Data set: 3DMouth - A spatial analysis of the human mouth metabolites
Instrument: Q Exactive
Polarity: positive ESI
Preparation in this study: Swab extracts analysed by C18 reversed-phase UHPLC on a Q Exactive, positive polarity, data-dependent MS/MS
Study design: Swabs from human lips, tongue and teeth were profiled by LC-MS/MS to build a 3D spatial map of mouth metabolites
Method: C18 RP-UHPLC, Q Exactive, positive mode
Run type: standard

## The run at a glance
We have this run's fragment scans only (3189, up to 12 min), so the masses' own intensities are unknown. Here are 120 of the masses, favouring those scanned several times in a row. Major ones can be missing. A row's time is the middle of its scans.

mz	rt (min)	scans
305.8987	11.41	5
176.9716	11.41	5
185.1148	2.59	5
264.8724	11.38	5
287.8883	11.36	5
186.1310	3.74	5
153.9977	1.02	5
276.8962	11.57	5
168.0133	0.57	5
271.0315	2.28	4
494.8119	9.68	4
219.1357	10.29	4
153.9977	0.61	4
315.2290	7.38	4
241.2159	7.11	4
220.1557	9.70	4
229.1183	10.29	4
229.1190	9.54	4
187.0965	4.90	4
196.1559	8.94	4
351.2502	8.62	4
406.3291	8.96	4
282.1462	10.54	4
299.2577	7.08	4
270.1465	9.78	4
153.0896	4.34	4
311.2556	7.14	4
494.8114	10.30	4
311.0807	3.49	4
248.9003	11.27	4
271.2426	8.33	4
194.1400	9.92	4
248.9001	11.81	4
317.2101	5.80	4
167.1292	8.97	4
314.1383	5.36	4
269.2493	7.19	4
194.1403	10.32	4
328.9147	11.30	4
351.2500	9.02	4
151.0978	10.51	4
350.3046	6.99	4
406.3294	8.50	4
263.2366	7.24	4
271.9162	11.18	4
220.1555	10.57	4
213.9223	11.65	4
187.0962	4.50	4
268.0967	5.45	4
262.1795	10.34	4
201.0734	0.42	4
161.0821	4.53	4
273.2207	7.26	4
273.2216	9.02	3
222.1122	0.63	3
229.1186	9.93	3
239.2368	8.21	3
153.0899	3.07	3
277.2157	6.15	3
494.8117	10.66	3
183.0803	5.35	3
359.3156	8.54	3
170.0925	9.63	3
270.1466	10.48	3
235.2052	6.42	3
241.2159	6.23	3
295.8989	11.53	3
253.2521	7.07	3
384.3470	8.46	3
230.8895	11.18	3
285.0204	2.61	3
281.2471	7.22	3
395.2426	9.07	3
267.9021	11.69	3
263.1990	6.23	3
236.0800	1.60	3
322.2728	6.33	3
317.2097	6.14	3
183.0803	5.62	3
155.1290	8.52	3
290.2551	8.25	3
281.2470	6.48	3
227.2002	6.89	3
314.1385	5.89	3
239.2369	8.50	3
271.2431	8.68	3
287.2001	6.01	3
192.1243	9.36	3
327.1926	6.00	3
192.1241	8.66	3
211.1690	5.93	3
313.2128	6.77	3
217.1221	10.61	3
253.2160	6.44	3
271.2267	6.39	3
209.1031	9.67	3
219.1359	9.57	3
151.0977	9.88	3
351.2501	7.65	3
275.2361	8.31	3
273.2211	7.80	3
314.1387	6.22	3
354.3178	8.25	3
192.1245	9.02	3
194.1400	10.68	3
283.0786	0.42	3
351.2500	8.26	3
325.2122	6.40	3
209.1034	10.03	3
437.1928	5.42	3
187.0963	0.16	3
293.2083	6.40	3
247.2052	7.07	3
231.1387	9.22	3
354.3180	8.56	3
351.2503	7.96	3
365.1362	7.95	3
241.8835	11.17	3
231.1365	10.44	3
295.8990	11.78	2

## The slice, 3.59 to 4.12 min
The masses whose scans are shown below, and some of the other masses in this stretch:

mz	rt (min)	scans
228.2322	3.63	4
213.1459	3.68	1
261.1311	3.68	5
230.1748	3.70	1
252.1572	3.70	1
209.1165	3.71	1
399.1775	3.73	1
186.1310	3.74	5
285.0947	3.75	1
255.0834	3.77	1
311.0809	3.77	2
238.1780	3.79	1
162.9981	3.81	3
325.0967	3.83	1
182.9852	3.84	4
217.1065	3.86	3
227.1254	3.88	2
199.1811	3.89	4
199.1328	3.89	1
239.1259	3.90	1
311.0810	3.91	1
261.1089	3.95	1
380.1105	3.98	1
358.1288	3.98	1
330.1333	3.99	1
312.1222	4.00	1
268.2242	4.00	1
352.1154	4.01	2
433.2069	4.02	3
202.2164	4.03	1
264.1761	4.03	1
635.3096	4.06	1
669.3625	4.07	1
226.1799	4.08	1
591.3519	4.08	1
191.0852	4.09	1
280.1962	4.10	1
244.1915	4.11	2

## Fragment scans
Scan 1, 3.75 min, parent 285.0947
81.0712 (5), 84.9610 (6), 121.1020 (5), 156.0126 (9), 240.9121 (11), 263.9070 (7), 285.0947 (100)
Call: The ion is C11H18NaO7+. Another ion of the same compound would help confirm this.

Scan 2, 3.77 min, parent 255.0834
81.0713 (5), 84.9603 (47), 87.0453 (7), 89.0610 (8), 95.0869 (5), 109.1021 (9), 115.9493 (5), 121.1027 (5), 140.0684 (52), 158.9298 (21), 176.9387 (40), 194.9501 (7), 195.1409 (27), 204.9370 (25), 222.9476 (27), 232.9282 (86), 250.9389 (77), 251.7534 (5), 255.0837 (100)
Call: Small ions: 95.0869 C7H11+, 89.0610 C4H9O2+, 87.0453 C4H7O2+.

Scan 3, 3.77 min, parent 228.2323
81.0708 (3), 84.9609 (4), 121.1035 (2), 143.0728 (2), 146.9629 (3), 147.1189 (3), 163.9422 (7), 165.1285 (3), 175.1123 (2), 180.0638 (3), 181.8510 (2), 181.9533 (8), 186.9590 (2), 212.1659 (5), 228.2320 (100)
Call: Ion formula probably C14H30NO+. A better scan would help confirm this.

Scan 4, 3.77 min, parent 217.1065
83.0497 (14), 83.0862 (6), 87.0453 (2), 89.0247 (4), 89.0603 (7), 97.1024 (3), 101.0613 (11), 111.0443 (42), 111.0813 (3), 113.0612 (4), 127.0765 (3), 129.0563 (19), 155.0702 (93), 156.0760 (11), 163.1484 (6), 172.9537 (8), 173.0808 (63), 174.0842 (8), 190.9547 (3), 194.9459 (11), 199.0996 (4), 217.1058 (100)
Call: Tentative formulas, best first: C10H17O5+, score 0.87. The first would be C10H16O5 as [M+H]+. Under C10H17O5+: fragments: 173.0808 C8H13O4+, 155.0702 C8H11O3+, 113.0612 C6H9O2+, 111.0443 C6H7O2+, 89.0603 C4H9O2+, 89.0247 C3H5O3+, 83.0862 C6H11+, 83.0497 C5H7O+.

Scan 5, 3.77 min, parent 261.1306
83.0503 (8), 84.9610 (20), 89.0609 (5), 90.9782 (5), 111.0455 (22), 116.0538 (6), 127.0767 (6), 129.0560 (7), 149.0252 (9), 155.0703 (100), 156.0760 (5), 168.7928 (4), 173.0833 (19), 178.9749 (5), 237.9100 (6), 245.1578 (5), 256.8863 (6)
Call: Probably not a sample metabolite as such: magnesium adduct ion, MgC12H19N3O2+.

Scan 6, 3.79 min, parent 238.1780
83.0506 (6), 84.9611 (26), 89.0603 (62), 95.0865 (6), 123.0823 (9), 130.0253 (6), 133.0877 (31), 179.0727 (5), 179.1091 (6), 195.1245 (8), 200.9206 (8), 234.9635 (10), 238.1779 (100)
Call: Small ions: 89.0603 C4H9O2+. Often a marker: 89.0603 (polyethylene glycol unit); isomers are possible.

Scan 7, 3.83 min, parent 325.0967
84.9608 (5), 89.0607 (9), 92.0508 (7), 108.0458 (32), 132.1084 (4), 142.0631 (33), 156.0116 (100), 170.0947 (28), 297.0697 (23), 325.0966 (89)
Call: C13H17N4O4S+; most likely C13H16N4O4S as [M+H]+. No structure assigned.
Possible structures for C13H16N4O4S [M+H]+ (probability):
- CCOc1nc(NS(=O)(=O)c2ccc(N)cc2)cc(OC)n1 (in silico) (0.09)
- CCOc1cc(NS(=O)(=O)c2ccc(N)cc2)nc(OC)n1 (in silico) (0.05)
- CCOc1cc(OC)nc(NS(=O)(=O)c2ccc(N)cc2)n1 (in silico) (0.03)
- not listed (0.83)
Annotated peaks:
- 89.0607 C4H9O2+
- 92.0508 C6H6N+
- 108.0458 C6H6NO+
- 156.0116 C6H6NO2S+ loss of C7H11N3O2
- 325.0966 precursor

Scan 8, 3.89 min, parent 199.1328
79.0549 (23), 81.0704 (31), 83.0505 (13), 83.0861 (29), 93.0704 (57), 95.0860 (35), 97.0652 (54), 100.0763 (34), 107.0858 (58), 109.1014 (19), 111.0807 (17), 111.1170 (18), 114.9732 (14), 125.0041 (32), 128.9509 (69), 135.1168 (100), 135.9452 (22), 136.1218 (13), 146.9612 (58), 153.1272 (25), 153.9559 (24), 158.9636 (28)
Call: The ion is C11H19O3+.
Annotated peaks:
- 79.0549 C6H7+ loss of C5H12O3
- 81.0704 C6H9+ loss of C5H10O3
- 83.0505 C5H7O+ loss of C6H12O2
- 83.0861 C6H11+ loss of C5H8O3
- 93.0704 C7H9+ loss of C4H10O3
- 95.0860 C7H11+ loss of C4H8O3
- 97.0652 C6H9O+ loss of C5H10O2
- 107.0858 C8H11+ loss of C3H8O3
- 109.1014 C8H13+ loss of C3H6O3
- 111.0807 C7H11O+ loss of C4H8O2
- 111.1170 C8H15+ loss of C3H4O3
- 135.1168 C10H15+ loss of CH2O2 + H2O
- 153.1272 C10H17O+ loss of CH2O2

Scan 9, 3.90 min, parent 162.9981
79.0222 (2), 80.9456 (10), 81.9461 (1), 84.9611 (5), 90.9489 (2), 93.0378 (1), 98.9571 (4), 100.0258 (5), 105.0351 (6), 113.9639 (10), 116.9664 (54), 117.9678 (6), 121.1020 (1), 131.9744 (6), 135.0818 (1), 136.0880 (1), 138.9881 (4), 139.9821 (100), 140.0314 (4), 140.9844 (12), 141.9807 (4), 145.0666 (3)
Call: Likely inorganic or metal-containing ion.

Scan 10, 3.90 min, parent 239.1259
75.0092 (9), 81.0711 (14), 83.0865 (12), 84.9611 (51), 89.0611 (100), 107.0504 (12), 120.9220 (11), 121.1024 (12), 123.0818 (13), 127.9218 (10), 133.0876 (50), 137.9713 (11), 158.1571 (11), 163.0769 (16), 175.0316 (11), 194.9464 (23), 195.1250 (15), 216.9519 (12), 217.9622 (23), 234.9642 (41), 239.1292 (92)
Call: Ion formula probably C11H20NaO4+. Another ion of the same compound would help confirm this.

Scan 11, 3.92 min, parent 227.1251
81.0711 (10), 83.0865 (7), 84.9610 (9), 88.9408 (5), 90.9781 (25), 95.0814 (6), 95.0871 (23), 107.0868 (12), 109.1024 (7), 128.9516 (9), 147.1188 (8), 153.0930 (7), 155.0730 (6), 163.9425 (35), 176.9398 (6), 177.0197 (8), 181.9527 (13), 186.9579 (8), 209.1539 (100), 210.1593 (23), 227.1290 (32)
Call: Likely inorganic or metal-containing ion. A better scan would help confirm this.

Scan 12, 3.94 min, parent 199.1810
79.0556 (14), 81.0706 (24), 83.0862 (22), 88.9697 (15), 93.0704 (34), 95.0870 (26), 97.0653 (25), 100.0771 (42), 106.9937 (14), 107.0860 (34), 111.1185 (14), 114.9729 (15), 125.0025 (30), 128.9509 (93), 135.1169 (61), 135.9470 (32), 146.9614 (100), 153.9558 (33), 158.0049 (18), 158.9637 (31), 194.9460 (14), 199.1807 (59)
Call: Ion formula probably C11H23N2O+. This spectrum alone may not be enough to confirm it. Some main peaks are unassigned, so the spectrum may be mixed.

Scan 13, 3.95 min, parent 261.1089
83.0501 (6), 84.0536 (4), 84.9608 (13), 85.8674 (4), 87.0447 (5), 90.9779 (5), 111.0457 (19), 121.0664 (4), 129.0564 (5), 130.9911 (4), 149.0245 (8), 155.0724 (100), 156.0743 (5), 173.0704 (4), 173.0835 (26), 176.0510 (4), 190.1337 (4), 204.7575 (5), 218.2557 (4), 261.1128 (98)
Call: Small ions: 87.0447 C4H7O2+, 83.0501 C5H7O+.

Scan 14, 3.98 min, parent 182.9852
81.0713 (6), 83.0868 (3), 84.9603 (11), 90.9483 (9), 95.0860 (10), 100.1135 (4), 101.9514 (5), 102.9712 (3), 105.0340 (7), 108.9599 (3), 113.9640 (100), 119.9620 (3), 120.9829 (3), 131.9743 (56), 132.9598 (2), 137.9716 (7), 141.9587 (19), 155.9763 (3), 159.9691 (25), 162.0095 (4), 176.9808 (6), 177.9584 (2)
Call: Likely inorganic or metal-containing ion.

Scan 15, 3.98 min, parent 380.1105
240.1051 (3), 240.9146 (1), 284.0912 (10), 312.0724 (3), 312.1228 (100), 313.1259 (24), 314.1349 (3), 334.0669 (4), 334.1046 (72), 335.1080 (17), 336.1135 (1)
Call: C19H19NNaO6+; most likely C19H19NO6 as [M+Na]+. No structure assigned. Another ion of the same compound would help confirm this.
Annotated peaks:
- 334.1046 C18H17NNaO4+ loss of CH2O2

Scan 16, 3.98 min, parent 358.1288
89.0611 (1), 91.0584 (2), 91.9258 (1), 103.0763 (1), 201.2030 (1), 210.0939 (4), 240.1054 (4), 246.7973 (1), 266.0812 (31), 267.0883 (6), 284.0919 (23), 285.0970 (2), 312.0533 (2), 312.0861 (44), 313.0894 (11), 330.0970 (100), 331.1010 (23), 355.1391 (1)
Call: Appears at about the same time as scan 15, and together they fit one molecule, C19H19NO6, as [M+Na]+ there and [M+H]+ here. That would make the ion C19H20NO6+.
Possible structures for C19H19NO6 [M+H]+ (probability):
- CCOC(=O)c1cn2c(cc1=O)-c1cc3c(cc1CC2)OCC(O)CO3 (0.10)
- not listed (0.90)
Annotated peaks:
- 266.0812 C16H12NO3+ loss of C3H8O3
- 267.0883 C13H15O6+ loss of C6H5N
- 284.0919 C16H14NO4+ loss of C3H6O2
- 312.0861 C17H14NO5+ loss of C2H6O
- 330.0970 C17H16NO6+ loss of C2H4

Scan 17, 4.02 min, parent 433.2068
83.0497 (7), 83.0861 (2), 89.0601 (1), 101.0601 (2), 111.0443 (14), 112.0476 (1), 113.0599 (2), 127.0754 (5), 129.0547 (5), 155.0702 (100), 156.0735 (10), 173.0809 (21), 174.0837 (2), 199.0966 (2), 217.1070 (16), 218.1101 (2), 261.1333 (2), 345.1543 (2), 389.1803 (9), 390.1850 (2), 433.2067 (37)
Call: [M+H]+ of C20H32O10; best candidate, uncertain: 1,4,7,14,17,20-hexaoxacyclohexacosane-8,13,21,26-tetrone, O=C1CCCCC(=O)OCCOCCOC(=O)CCCCC(=O)OCCOCCO1.
Possible structures for C20H32O10 [M+H]+ (probability):
- 1,4,7,14,17,20-hexaoxacyclohexacosane-8,13,21,26-tetrone, O=C1CCCCC(=O)OCCOCCOC(=O)CCCCC(=O)OCCOCCO1 (0.67)
- not listed (0.33)
Annotated peaks:
- 83.0497 C5H7O+
- 111.0443 C6H7O2+
- 127.0754 C7H11O2+
- 129.0547 C6H9O3+
- 155.0702 C8H11O3+
- 173.0809 C8H13O4+
- 217.1070 C10H17O5+
- 389.1803 C18H29O9+ loss of C2H4O
- 433.2067 precursor

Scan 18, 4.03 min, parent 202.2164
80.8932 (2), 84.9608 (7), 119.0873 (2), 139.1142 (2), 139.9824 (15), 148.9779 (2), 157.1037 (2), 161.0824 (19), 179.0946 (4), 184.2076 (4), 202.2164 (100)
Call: Ion formula probably C12H28NO+.

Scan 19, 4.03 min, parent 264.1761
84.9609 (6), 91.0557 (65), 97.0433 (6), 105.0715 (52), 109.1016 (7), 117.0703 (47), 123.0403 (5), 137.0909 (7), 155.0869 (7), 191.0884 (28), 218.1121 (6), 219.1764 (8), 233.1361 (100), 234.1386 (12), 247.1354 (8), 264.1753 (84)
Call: Small ions: 155.0869 C12H11+, 117.0703 C9H9+.

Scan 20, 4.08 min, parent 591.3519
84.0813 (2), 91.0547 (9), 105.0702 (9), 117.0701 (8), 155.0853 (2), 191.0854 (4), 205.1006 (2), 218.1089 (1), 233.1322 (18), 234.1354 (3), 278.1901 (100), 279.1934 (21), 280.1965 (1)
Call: Small ions: 117.0701 C9H9+, 105.0702 C8H9+, 91.0547 C7H7+.

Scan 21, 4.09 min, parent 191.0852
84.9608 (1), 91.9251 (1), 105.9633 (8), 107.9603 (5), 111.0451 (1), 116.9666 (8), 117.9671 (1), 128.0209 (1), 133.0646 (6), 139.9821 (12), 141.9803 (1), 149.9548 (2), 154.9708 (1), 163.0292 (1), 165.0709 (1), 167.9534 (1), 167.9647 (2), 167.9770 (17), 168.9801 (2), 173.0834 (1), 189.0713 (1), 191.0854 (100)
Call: Ion formula probably C15H11+. May be an in-source fragment.

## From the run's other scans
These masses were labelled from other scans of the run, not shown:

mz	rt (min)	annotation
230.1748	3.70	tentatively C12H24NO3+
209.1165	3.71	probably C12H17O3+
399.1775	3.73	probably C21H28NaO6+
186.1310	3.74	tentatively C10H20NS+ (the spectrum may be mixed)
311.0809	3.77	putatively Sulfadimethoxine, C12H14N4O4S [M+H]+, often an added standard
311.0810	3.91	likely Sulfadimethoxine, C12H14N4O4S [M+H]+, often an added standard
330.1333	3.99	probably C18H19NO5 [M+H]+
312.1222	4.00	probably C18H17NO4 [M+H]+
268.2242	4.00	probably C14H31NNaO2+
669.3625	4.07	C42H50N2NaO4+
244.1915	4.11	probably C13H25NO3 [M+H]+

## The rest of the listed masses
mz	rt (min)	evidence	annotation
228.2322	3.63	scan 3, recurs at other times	tentatively C14H30NO+ (perhaps background, or a peak's tail)
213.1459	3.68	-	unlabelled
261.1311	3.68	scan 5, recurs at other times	probably a magnesium adduct ion (perhaps background, or a peak's tail)
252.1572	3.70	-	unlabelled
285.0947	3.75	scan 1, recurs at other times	probably C11H18NaO7+ (perhaps background, or a peak's tail)
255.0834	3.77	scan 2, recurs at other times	unlabelled (perhaps background, or a peak's tail)
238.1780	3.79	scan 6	unlabelled
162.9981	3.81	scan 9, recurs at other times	probably an inorganic or metal-containing ion (perhaps background, or a peak's tail)
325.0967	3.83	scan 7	probably C13H16N4O4S [M+H]+
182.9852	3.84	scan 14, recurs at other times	probably an inorganic or metal-containing ion (perhaps background, or a peak's tail)
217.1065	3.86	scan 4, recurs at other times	unlabelled (perhaps background, or a peak's tail)
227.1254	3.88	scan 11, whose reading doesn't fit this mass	unlabelled
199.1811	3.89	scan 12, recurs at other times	tentatively C11H23N2O+ (the spectrum may be mixed) (perhaps background, or a peak's tail)
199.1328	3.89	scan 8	C11H19O3+
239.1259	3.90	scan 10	tentatively C11H20NaO4+
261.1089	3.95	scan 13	unlabelled
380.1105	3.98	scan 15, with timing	probably [M+Na]+ of the molecule that gives 358.1288 (C19H19NO6)
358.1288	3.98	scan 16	probably C19H19NO6 [M+H]+
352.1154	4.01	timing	probably [M+Na]+ of the molecule that gives 330.1333 (C18H19NO5)
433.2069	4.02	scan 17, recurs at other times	tentatively 1,4,7,14,17,20-hexaoxacyclohexacosane-8,13,21,26-tetrone, C20H32O10 [M+H]+, usually a lab contaminant (perhaps background, or a peak's tail)
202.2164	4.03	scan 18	tentatively C12H28NO+
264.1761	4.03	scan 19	unlabelled
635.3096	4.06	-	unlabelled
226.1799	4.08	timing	probably [M+H-H2O]+ of the molecule that gives 244.1915 (C13H25NO3)
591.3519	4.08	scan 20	unlabelled
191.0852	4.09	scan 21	tentatively C15H11+
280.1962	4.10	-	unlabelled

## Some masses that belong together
- At 3.98 min, 2 masses probably come from one molecule, C19H19NO6: 358.1288 [M+H]+ and 380.1105 [M+Na]+.
- At 3.99 min, 2 masses probably come from one molecule, C18H19NO5: 330.1333 [M+H]+ and 352.1154 [M+Na]+.
- At 4.11 min, 2 masses probably come from one molecule, C13H25NO3: 244.1915 [M+H]+ and 226.1799 [M+H-H2O]+.